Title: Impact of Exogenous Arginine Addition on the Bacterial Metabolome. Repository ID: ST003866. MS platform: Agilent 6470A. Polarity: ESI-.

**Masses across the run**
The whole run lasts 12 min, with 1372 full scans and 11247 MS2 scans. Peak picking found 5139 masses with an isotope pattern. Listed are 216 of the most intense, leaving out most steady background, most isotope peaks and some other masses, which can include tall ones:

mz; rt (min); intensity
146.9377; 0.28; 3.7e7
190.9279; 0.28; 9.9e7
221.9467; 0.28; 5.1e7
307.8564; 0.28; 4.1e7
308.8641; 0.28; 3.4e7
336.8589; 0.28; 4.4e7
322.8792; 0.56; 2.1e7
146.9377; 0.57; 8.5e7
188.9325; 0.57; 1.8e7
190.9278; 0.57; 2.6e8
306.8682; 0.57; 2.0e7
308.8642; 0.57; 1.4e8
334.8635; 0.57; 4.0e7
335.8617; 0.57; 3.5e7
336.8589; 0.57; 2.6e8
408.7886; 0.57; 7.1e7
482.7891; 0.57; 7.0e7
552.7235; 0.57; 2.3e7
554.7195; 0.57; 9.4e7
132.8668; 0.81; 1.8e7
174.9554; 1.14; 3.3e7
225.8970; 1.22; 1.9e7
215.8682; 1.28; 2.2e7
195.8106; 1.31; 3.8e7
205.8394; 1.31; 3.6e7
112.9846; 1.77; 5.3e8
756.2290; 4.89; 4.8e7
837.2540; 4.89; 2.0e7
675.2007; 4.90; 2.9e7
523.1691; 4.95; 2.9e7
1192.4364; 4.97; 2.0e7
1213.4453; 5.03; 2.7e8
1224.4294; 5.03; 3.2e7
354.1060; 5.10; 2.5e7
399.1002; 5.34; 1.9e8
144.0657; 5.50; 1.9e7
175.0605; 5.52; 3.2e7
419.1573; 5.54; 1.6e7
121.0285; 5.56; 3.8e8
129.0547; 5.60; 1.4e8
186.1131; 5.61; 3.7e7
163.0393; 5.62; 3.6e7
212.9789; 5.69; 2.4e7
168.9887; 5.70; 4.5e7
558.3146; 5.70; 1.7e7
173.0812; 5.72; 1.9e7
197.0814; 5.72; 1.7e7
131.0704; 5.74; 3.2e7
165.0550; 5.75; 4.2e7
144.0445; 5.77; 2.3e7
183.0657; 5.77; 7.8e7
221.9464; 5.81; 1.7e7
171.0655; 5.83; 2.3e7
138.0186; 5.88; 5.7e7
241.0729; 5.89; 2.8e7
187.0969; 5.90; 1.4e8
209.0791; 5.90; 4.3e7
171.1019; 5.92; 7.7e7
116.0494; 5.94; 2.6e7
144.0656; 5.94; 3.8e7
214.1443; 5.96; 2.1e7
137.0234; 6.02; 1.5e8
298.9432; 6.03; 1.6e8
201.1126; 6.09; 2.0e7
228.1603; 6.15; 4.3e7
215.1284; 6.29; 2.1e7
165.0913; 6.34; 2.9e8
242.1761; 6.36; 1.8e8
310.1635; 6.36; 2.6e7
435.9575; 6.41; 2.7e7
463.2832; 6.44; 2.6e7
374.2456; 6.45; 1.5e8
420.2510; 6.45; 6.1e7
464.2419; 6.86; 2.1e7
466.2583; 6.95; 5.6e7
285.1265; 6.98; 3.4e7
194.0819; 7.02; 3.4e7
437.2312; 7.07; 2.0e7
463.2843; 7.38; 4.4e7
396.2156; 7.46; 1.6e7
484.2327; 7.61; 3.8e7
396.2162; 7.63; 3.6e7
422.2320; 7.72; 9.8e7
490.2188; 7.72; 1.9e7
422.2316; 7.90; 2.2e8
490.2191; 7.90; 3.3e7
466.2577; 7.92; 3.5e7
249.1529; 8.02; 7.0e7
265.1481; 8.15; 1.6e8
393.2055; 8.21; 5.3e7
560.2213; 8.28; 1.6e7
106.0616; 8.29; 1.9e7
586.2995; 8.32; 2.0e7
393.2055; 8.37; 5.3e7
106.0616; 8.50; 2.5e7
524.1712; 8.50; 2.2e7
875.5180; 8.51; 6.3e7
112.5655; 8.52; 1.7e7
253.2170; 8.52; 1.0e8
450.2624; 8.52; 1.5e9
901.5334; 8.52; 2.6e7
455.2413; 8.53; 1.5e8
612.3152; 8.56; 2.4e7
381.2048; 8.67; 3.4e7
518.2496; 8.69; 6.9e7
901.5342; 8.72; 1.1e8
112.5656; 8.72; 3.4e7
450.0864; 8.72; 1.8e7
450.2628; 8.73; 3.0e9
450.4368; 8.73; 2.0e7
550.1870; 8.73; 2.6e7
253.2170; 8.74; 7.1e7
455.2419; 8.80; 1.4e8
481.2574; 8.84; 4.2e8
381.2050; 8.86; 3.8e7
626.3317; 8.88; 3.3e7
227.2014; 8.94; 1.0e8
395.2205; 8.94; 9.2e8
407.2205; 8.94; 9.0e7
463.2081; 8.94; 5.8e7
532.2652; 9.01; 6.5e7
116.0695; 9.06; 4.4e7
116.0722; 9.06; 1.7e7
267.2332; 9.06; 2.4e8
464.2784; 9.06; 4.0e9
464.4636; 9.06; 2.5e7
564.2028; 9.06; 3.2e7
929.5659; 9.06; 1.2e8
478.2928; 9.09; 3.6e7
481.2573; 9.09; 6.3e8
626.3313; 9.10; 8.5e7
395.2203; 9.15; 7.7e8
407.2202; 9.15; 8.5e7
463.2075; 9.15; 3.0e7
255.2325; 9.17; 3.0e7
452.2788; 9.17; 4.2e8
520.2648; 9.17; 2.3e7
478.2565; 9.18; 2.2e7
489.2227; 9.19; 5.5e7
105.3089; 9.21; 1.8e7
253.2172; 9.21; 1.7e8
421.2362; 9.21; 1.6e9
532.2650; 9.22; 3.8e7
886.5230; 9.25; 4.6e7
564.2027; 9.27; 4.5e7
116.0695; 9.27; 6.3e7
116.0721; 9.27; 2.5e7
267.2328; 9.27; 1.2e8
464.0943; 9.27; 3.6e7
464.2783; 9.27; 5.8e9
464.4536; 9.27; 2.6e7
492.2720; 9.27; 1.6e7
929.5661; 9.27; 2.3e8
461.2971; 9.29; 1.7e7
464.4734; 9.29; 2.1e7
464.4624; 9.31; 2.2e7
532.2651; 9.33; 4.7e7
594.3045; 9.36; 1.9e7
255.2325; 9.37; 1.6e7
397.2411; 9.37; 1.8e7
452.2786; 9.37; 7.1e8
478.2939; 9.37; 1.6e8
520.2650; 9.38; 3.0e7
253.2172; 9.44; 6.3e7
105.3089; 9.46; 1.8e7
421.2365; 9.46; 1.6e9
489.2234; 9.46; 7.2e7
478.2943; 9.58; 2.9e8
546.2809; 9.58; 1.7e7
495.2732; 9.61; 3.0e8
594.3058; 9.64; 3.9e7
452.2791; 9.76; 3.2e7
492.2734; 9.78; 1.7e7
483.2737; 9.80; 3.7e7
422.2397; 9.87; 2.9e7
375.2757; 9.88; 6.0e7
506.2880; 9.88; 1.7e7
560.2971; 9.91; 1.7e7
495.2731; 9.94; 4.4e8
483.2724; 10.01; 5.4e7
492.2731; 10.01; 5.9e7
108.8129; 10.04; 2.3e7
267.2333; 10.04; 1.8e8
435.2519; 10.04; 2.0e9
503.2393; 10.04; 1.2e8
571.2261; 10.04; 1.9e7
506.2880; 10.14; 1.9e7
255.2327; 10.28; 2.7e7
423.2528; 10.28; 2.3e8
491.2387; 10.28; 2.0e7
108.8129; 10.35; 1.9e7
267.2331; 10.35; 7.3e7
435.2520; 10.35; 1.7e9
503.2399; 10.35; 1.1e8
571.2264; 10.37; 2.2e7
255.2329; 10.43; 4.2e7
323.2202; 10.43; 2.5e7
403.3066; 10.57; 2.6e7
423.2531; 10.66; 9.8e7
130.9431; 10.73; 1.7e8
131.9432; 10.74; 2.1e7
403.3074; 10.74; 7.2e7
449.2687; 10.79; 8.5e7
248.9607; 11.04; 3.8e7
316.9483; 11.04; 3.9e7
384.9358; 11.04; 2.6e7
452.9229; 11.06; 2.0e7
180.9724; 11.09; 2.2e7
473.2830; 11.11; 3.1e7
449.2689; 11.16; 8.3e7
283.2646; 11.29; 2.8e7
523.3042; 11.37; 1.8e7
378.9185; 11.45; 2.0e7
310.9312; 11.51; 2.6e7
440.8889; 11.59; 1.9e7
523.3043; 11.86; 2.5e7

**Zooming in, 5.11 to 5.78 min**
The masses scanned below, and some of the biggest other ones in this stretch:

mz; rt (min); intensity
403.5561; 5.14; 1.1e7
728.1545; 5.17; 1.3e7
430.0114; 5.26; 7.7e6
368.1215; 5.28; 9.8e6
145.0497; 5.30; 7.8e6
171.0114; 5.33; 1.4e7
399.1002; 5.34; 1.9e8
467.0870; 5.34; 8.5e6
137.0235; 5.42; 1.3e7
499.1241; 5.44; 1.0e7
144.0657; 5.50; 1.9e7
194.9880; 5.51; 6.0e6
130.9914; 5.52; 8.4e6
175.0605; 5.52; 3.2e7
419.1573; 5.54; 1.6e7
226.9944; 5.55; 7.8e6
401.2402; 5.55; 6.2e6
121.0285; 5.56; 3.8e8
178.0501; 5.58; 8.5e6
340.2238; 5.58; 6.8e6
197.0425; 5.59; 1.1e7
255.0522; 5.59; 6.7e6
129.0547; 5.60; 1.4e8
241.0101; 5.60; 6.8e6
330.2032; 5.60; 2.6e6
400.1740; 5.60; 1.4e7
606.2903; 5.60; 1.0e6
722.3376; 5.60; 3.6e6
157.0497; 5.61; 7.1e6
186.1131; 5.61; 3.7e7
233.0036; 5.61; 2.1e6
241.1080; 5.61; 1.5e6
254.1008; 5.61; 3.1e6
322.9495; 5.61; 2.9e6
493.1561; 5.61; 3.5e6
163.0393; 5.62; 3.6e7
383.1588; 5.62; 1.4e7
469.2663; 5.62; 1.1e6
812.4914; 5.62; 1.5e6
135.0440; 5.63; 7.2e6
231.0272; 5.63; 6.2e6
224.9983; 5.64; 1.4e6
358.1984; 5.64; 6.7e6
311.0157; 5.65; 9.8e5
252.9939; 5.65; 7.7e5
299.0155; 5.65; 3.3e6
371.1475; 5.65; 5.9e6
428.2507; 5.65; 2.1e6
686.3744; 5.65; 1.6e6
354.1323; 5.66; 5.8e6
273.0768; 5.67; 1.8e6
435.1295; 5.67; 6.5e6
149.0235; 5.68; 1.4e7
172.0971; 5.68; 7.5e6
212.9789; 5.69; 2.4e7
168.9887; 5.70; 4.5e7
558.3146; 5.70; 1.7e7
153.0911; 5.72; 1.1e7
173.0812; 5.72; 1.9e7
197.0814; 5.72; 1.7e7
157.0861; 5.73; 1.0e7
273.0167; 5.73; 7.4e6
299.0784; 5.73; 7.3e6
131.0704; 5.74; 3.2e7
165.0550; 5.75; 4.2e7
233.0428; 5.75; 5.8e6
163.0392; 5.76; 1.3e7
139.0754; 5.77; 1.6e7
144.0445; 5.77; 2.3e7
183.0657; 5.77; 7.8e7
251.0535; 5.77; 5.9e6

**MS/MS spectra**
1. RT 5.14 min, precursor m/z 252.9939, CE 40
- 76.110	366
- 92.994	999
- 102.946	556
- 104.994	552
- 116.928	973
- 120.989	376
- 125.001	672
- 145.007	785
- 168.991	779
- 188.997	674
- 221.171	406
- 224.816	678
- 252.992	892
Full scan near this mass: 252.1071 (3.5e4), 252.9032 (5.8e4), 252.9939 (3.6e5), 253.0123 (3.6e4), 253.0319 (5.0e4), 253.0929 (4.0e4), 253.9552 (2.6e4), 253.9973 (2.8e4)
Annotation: The ion is C6H3F6O4-.
Fragment ions:
m/z 92.994 C3F3- (loss of C3H3F3O4)
m/z 104.994 C4F3- (loss of C2H3F3O4)
m/z 120.989 C4F3O- (loss of C2H3F3O3)
m/z 145.007 C4H2F5- (loss of C2HFO4)
m/z 188.997 C5H2F5O2- (loss of CHFO2)
m/z 252.992 C6H3F6O4- (precursor)

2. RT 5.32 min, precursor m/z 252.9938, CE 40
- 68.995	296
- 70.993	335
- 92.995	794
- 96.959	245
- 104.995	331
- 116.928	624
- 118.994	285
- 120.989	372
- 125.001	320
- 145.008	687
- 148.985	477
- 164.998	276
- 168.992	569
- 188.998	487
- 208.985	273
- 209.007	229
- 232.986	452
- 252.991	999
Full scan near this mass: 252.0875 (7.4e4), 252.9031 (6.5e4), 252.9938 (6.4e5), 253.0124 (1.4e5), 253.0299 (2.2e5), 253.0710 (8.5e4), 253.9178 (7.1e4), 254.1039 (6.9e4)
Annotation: The ion is C6H3F6O4-.
Fragment ions:
m/z 68.995 CF3- (loss of C5H3F3O4)
m/z 70.993 C3FO- (loss of C3H3F5O3)
m/z 92.995 C3F3- (loss of C3H3F3O4)
m/z 104.995 C4F3- (loss of C2H3F3O4)
m/z 118.994 C4HF2O2- (loss of C2H2F4O2)
m/z 120.989 C4F3O- (loss of C2H3F3O3)
m/z 145.008 C4H2F5- (loss of C2HFO4)
m/z 164.998 C3H2F5O2- (loss of C3HFO2)
m/z 188.998 C5H2F5O2- (loss of CHFO2)
m/z 232.986 C6H2F5O4- (loss of HF)
m/z 252.991 C6H3F6O4- (precursor)

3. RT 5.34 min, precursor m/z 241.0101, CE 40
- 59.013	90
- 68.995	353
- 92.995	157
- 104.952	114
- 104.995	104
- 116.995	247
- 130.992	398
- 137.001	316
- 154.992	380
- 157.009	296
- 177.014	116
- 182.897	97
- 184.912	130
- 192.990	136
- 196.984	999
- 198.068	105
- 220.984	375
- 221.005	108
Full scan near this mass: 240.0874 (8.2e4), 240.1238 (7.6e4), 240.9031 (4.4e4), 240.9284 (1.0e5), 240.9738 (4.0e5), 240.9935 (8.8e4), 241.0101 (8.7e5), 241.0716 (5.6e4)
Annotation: Tentative composition C6H4F7O2-.
Fragment ions:
m/z 59.013 C2H3O2- (loss of C4HF7)
m/z 68.995 CF3- (loss of C5H4F4O2)
m/z 92.995 C3F3- (loss of C3H4F4O2)
m/z 104.995 C4F3-
m/z 116.995 C5F3-
m/z 196.984 C4F7O- (loss of C2H4O)

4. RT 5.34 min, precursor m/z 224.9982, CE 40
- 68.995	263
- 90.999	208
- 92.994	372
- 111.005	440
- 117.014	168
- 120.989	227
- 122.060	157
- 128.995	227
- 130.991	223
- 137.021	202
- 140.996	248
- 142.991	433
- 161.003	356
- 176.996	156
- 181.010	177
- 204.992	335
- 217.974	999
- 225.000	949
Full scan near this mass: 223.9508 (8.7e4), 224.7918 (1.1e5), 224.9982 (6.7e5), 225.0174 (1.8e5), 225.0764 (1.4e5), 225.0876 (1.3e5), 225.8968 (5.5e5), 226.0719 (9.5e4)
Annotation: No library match. No formula scored well. Neutral losses: HF to 204.992. The spectrum may be mixed.

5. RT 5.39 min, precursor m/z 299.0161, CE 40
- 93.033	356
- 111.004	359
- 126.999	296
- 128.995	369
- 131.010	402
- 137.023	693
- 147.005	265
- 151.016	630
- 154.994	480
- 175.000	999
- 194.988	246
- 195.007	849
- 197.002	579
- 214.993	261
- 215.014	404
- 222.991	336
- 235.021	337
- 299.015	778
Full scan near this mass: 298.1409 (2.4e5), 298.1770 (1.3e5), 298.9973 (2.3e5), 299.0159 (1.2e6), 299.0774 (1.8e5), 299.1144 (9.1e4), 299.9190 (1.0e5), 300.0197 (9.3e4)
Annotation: The ion is C8H6F7O4-. This scan alone may not settle the call.
Fragment ions:
m/z 93.033 C6H5O-
m/z 131.010 C6H2F3-
m/z 147.005 C6H2F3O-
m/z 175.000 C4H3F4O3- (loss of C4H3F3O)
m/z 194.988 C4HF6O2- (loss of C4H5FO2)
m/z 215.014 C4H5F6O3- (loss of C4HFO)
m/z 299.015 C8H6F7O4- (precursor)

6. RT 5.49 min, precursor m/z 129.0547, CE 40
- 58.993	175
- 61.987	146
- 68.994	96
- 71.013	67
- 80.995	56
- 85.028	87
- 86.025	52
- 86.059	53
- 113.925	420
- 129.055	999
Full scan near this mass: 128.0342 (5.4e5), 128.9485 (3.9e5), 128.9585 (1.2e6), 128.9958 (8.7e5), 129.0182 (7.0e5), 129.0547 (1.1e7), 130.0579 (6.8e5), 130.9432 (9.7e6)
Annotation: Tentative composition C6H9O3-. This spectrum alone may not be enough to confirm it.

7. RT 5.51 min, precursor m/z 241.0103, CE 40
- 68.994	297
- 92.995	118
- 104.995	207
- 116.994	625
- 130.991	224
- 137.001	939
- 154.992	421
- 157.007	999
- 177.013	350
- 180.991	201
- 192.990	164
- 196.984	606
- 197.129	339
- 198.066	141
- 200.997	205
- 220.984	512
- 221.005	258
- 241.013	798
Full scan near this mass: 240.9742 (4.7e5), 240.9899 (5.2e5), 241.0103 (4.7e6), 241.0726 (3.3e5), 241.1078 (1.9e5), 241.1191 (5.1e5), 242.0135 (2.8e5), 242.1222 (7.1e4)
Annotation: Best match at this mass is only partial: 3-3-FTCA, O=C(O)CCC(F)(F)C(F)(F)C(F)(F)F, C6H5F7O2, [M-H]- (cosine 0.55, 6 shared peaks). No formula scored well.

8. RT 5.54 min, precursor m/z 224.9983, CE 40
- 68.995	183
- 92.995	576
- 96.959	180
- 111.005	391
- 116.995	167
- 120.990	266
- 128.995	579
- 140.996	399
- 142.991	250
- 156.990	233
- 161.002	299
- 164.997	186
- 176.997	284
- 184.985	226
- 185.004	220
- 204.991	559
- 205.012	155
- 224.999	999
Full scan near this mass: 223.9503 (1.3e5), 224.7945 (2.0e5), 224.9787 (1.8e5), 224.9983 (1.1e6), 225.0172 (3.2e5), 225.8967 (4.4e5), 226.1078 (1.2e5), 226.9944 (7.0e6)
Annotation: Tentative composition C5H3F6O3-.
Fragment ions:
m/z 68.995 CF3- (loss of C4H3F3O3)
m/z 92.995 C3F3- (loss of C2H3F3O3)
m/z 111.005 C3H2F3O- (loss of C2HF3O2)
m/z 116.995 C5F3-
m/z 120.990 C4F3O-
m/z 128.995 C3HF4O- (loss of C2H2F2O2)
m/z 140.996 C4HF4O- (loss of CH2F2O2)
m/z 142.991 C4F5- (loss of CH3FO3)
m/z 156.990 C4HF4O2- (loss of CH2F2O)
m/z 161.002 C4H2F5O- (loss of CHFO2)
m/z 164.997 C3H2F5O2- (loss of C2HFO)
m/z 176.997 C4H2F5O2- (loss of CHFO)
m/z 204.991 C5H2F5O3- (loss of HF)
m/z 224.999 C5H3F6O3- (precursor)

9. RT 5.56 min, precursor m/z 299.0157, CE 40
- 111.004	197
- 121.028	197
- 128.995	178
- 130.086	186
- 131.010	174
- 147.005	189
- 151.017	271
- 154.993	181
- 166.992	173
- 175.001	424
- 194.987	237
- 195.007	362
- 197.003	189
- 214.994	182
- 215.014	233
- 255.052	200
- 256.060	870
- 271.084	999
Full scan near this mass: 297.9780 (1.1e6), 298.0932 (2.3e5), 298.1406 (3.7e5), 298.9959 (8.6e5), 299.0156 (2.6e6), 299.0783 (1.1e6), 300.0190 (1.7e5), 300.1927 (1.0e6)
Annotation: The ion is C8H6F7O4-. This scan alone may not settle the call.
Fragment ions:
m/z 121.028 C7H5O2-
m/z 131.010 C6H2F3-
m/z 147.005 C6H2F3O-
m/z 175.001 C4H3F4O3- (loss of C4H3F3O)
m/z 214.994 C4H2F7O2- (loss of C4H4O2)
m/z 215.014 C4H5F6O3- (loss of C4HFO)

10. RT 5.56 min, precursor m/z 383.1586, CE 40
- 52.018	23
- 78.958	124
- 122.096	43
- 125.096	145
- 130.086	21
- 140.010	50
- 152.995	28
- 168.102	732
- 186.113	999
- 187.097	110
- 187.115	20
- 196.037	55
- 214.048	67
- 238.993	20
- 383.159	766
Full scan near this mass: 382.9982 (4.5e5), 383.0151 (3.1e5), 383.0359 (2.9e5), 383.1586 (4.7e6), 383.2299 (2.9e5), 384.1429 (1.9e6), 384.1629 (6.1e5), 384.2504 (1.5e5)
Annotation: Likely formula C14H29N2O8P ([M-H]-, ion C14H28N2O8P-).
Fragment ions:
m/z 78.958 O3P-
m/z 122.096 C8H12N-
m/z 125.096 C8H13O-
m/z 140.010 C2H7NO4P-
m/z 168.102 C9H14NO2-
m/z 186.113 C9H16NO3- (loss of C5H12NO5P)
m/z 187.097 C9H15O4- (loss of C5H13N2O4P)
m/z 196.037 C5H11NO5P- (loss of C9H17NO3)
m/z 214.048 C5H13NO6P- (loss of C9H15NO2)
m/z 383.159 C14H28N2O8P- (precursor)

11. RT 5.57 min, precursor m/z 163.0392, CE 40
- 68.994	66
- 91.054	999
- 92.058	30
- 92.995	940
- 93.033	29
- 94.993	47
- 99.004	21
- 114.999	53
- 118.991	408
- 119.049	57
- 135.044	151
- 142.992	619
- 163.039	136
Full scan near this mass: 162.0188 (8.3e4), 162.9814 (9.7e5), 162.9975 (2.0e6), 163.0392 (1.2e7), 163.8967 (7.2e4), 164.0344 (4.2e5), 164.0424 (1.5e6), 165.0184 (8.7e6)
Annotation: Likely formula C9H8O3 ([M-H]-, ion C9H7O3-). Much of the strong signal is not assigned to this ion.

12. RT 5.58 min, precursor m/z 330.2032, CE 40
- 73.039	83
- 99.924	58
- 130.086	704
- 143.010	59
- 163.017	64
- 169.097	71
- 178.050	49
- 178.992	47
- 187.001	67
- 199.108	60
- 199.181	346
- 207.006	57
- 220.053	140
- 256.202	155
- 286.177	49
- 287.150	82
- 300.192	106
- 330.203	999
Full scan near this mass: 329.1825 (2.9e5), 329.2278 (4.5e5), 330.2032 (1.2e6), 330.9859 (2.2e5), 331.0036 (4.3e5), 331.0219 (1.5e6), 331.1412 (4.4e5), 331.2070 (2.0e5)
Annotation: Likely formula C15H29N3O5 ([M-H]-, ion C15H28N3O5-).
Fragment ions:
m/z 73.039 C2H5N2O-
m/z 130.086 C6H12NO2-
m/z 169.097 C8H13N2O2- (loss of C7H15NO3)
m/z 178.050 C9H8NO3-
m/z 199.108 C9H15N2O3- (loss of C6H13NO2)
m/z 199.181 C11H23N2O- (loss of C4H5NO4)
m/z 256.202 C13H26N3O2- (loss of C2H2O3)
m/z 300.192 C14H26N3O4- (loss of CH2O)
m/z 330.203 C15H28N3O5- (precursor)

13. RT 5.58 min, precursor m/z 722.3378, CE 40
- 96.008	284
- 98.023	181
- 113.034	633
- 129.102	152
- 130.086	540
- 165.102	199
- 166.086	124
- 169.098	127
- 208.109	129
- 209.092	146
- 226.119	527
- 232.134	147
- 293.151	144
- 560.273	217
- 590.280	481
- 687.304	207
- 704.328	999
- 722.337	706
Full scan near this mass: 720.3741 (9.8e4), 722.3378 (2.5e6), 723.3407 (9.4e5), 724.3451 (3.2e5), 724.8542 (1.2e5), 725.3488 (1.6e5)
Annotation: Ion C40H47F3N3O6-; neutral C40H48F3N3O6, RDBE 17; structure open.
Fragment ions:
m/z 96.008 C4H2NO2-
m/z 98.023 C4H4NO2-
m/z 113.034 C4H5N2O2-
m/z 129.102 C6H13N2O-
m/z 130.086 C6H12NO2-
m/z 165.102 C9H13N2O-
m/z 166.086 C9H12NO2-
m/z 687.304 C40H42F3N2O5- (loss of H2O + NH3)
m/z 704.328 C40H45F3N3O5- (loss of H2O)
m/z 722.337 C40H47F3N3O6- (precursor)

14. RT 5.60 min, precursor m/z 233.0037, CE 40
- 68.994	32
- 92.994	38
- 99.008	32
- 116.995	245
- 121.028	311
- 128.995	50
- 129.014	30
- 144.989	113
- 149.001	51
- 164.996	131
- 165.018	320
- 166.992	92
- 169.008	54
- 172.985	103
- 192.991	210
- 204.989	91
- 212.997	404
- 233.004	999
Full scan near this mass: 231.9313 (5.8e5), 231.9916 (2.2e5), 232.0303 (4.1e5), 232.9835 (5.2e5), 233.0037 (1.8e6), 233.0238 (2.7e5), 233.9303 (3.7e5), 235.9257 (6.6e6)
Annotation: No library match. No formula scored well. Neutral losses: HF to 212.997.

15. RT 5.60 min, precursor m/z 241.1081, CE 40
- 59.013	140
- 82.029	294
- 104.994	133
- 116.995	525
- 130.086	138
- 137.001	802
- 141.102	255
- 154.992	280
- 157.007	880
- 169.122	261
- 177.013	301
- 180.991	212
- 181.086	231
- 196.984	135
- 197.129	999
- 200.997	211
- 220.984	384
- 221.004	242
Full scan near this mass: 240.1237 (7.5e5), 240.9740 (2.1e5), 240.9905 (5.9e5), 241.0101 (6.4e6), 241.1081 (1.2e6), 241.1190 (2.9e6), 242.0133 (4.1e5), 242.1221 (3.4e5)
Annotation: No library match. No formula scored well. The spectrum may be mixed.

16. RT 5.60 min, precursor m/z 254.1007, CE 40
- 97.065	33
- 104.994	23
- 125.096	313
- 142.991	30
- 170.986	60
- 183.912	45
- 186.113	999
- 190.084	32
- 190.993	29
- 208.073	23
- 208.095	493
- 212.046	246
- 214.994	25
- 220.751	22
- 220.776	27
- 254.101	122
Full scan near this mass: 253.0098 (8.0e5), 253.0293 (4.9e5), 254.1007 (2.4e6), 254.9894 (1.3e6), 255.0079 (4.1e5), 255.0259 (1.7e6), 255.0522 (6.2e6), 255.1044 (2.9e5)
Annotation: Tentative composition C10H17NNaO5-. This ion alone may not settle the call.
Fragment ions:
m/z 125.096 C8H13O- (loss of C2H4NNaO4)
m/z 186.113 C9H16NO3- (loss of CHNaO2)
m/z 208.095 C9H15NNaO3- (loss of CH2O2)
m/z 254.101 C10H17NNaO5- (precursor)

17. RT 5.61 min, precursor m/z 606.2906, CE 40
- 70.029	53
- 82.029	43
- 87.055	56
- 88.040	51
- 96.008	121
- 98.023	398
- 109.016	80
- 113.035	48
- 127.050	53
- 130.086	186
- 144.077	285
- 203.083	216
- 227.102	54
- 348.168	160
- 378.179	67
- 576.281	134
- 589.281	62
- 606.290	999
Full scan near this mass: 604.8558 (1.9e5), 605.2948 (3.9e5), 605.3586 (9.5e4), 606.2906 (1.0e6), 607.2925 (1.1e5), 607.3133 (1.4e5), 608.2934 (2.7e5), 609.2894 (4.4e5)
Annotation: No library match. No formula scored well.

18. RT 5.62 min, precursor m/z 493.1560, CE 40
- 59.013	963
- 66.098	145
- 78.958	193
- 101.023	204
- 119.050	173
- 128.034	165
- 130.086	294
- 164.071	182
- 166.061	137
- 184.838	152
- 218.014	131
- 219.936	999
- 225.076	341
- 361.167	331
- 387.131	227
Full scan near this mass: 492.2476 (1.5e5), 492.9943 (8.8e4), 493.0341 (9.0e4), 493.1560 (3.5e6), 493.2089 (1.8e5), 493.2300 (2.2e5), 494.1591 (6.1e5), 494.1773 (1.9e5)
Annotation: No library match. No formula scored well.

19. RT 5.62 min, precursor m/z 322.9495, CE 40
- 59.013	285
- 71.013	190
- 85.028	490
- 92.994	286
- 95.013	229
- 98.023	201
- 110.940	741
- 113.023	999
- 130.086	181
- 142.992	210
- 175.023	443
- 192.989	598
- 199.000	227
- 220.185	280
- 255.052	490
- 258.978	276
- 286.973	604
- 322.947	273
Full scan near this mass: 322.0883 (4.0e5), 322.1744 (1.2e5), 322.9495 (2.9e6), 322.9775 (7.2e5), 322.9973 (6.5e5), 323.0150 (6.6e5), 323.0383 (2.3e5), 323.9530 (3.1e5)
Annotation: Likely formula C8H11Cl3O7 ([M-H]-, ion C8H10Cl3O7-).
Fragment ions:
m/z 59.013 C2H3O2-
m/z 71.013 C3H3O2-
m/z 85.028 C4H5O2-
m/z 95.013 C5H3O2-
m/z 110.940 C2HCl2O-
m/z 113.023 C5H5O3-
m/z 175.023 C6H7O6- (loss of C2H3Cl3O)
m/z 192.989 C6H6ClO5- (loss of C2H4Cl2O2)
m/z 199.000 C5H8ClO6- (loss of C3H2Cl2O)
m/z 258.978 C7H9Cl2O6- (loss of CHClO)
m/z 286.973 C8H9Cl2O7- (loss of HCl)
m/z 322.947 C8H10Cl3O7- (precursor)
Candidates for C8H11Cl3O7 [M-H]-, with the chance of each:
Urochloralic acid, O=C(O)C1OC(OCC(Cl)(Cl)Cl)C(O)C(O)C1O: 46%
O=C(O)C1OC(OC(Cl)(Cl)CCl)C(O)C(O)C1O: 12%
not listed: 42%

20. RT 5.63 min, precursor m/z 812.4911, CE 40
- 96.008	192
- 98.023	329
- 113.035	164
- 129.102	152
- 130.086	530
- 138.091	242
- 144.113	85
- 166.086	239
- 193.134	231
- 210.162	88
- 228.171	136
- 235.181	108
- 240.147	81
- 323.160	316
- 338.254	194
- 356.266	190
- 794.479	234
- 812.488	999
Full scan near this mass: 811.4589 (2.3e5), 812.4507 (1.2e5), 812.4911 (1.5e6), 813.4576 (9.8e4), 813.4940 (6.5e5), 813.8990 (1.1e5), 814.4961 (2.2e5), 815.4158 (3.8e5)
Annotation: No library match. No formula scored well. Neutral losses: H2O to 794.479.

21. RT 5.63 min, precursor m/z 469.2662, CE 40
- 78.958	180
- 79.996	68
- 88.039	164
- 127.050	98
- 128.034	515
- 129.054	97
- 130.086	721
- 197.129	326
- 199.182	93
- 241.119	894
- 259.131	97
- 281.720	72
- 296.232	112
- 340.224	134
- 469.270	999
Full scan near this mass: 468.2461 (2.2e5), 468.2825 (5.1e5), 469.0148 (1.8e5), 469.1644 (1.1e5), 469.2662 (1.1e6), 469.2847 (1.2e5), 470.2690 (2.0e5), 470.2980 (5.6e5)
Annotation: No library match. Candidate ion formulas, none certain: C22H37N4O7- 0.19. Neutral losses: C5H7NO3 to 340.224.

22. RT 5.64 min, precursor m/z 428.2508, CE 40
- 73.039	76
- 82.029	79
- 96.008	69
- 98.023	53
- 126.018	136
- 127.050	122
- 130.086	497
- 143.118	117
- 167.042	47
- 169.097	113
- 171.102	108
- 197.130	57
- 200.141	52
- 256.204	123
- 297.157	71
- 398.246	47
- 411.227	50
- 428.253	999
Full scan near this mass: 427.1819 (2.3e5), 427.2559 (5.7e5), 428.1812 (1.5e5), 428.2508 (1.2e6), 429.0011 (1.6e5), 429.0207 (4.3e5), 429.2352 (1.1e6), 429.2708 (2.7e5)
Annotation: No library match. Candidate ion formulas, none certain: C17H39N3O7P- 0.23.

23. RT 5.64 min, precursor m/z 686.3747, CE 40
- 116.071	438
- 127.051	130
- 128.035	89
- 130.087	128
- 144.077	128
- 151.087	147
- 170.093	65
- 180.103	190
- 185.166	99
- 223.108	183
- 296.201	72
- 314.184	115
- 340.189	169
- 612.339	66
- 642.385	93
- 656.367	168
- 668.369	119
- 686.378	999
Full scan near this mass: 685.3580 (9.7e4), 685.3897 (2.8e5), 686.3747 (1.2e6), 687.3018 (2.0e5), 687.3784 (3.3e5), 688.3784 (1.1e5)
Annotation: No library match. No formula scored well.

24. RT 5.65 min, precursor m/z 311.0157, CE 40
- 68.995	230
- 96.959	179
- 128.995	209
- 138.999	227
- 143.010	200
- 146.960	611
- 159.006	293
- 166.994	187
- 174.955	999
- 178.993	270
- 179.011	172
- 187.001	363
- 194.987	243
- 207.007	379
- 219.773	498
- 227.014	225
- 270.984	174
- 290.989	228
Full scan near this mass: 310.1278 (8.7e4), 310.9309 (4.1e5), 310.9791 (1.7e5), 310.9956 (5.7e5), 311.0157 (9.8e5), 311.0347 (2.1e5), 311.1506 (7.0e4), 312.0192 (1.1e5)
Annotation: Tentative composition C9H6F7O4-. This ion alone may not settle the call. The spectrum may be mixed.
Fragment ions:
m/z 68.995 CF3-
m/z 143.010 C7H2F3-
m/z 159.006 C7H2F3O-
m/z 178.993 C4HF6O- (loss of C5H5FO3)
m/z 179.011 C7H3F4O- (loss of C2H3F3O3)
m/z 187.001 C5H3F4O3- (loss of C4H3F3O)
m/z 227.014 C5H5F6O3- (loss of C4HFO)
m/z 270.984 C6H2F7O4- (loss of C3H4)

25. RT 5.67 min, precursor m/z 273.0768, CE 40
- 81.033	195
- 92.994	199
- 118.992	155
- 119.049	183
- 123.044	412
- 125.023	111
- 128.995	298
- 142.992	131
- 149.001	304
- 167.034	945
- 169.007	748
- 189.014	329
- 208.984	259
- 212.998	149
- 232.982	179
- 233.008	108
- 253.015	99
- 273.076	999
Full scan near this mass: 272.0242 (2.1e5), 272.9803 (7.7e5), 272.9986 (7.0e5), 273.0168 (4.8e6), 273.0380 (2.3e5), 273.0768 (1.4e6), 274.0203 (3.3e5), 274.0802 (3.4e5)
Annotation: Tentatively phloretin, O=C(CCc1ccc(O)cc1)c1c(O)cc(O)cc1O (C15H14O5, [M-H]-). The spectrum may be mixed.

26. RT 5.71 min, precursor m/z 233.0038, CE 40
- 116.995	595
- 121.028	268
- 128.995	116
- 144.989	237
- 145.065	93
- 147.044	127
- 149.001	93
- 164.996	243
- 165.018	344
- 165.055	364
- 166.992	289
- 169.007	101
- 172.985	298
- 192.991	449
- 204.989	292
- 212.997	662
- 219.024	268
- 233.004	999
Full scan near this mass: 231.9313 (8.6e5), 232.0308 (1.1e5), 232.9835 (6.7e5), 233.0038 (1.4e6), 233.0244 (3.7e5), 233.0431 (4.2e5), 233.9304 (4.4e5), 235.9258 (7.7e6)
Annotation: Tentative composition C7H3F6O2-. This ion alone may not settle the call. The spectrum may be mixed.

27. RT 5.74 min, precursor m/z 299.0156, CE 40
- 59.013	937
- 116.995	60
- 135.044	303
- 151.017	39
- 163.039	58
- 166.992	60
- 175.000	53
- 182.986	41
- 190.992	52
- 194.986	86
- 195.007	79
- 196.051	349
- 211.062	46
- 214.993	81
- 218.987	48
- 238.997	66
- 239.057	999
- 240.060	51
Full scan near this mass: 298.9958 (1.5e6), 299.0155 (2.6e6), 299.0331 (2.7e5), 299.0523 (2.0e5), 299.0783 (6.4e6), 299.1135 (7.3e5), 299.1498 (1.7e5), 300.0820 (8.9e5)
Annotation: The ion is C8H6F7O4-. This ion alone may not settle the call. The spectrum may be mixed.

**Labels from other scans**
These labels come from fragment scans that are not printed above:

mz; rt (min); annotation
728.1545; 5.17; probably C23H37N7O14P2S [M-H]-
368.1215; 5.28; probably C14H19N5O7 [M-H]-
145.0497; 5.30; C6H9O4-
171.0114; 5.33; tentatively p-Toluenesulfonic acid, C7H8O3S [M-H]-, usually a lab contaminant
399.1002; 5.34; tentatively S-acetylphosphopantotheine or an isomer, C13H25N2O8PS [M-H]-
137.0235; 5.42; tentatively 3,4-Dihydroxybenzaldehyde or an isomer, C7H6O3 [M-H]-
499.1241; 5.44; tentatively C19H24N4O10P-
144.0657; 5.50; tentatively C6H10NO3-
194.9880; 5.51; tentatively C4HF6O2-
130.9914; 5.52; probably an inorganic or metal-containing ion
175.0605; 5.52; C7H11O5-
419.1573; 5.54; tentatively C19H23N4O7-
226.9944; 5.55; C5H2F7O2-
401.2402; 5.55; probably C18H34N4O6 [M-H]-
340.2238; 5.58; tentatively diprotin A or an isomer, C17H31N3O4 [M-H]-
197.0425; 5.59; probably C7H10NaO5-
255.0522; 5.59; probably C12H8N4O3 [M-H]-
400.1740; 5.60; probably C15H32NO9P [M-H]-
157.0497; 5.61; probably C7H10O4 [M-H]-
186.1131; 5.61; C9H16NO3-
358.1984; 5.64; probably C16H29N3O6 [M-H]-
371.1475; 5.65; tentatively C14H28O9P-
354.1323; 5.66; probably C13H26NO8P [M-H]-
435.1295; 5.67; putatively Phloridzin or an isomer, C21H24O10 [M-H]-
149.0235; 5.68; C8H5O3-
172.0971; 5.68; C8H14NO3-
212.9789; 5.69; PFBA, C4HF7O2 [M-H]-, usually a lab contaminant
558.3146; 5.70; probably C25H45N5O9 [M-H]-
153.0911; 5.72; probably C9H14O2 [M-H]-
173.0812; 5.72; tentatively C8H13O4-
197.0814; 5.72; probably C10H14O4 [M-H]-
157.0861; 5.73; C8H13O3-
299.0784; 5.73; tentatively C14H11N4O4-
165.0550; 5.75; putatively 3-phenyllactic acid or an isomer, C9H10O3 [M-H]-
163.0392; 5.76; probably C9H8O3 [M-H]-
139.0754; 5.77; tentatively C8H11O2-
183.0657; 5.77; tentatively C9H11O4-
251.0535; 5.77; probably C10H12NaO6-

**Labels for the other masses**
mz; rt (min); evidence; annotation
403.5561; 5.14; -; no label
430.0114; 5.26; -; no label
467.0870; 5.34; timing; probably [M-H+HCOONa]- of the molecule that gives 399.1002 (tentatively S-acetylphosphopantotheine or an isomer)
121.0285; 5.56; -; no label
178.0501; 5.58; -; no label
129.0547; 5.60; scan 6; tentatively C6H9O3-
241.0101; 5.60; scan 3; tentatively C6H4F7O2-
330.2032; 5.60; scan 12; probably C15H29N3O5 [M-H]-
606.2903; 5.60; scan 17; no label
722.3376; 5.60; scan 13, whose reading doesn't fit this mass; no label
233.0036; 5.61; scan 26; tentatively C7H3F6O2- (the spectrum may be mixed)
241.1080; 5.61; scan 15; no label
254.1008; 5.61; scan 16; tentatively C10H17NNaO5-
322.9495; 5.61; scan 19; probably C8H11Cl3O7 [M-H]-
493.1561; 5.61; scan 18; no label
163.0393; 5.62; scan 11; probably C9H8O3 [M-H]- (the spectrum may be mixed)
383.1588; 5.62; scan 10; probably C14H29N2O8P [M-H]-
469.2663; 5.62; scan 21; no label
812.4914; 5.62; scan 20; no label
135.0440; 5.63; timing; probably an in-source fragment of the molecule that gives 163.0393 (C9H8O3)
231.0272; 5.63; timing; probably [M-H+HCOONa]- of the molecule that gives 163.0393 (C9H8O3)
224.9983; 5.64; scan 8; tentatively C5H3F6O3-
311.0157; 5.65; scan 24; tentatively C9H6F7O4- (the spectrum may be mixed)
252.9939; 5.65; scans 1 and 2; C6H3F6O4-
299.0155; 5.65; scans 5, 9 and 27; probably C8H6F7O4-
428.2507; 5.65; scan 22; no label
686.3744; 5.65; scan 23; no label
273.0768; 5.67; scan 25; tentatively phloretin, C15H14O5 [M-H]- (the spectrum may be mixed)
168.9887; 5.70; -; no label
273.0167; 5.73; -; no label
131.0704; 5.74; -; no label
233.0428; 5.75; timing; probably [M-H+HCOONa]- of the molecule that gives 165.0550 (putatively 3-phenyllactic acid or an isomer)
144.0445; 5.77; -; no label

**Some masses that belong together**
- At 5.34 min, 2 masses probably come from one molecule, tentatively S-acetylphosphopantotheine or an isomer (C13H25N2O8PS): 399.1002 [M-H]- and 467.0870 [M-H+HCOONa]-.
- At 5.62 min, 3 masses probably come from one molecule, C9H8O3: 163.0393 [M-H]-, 231.0272 [M-H+HCOONa]- and 135.0440 fragment.
- At 5.75 min, 2 masses probably come from one molecule, putatively 3-phenyllactic acid or an isomer (C9H10O3): 165.0550 [M-H]- and 233.0428 [M-H+HCOONa]-.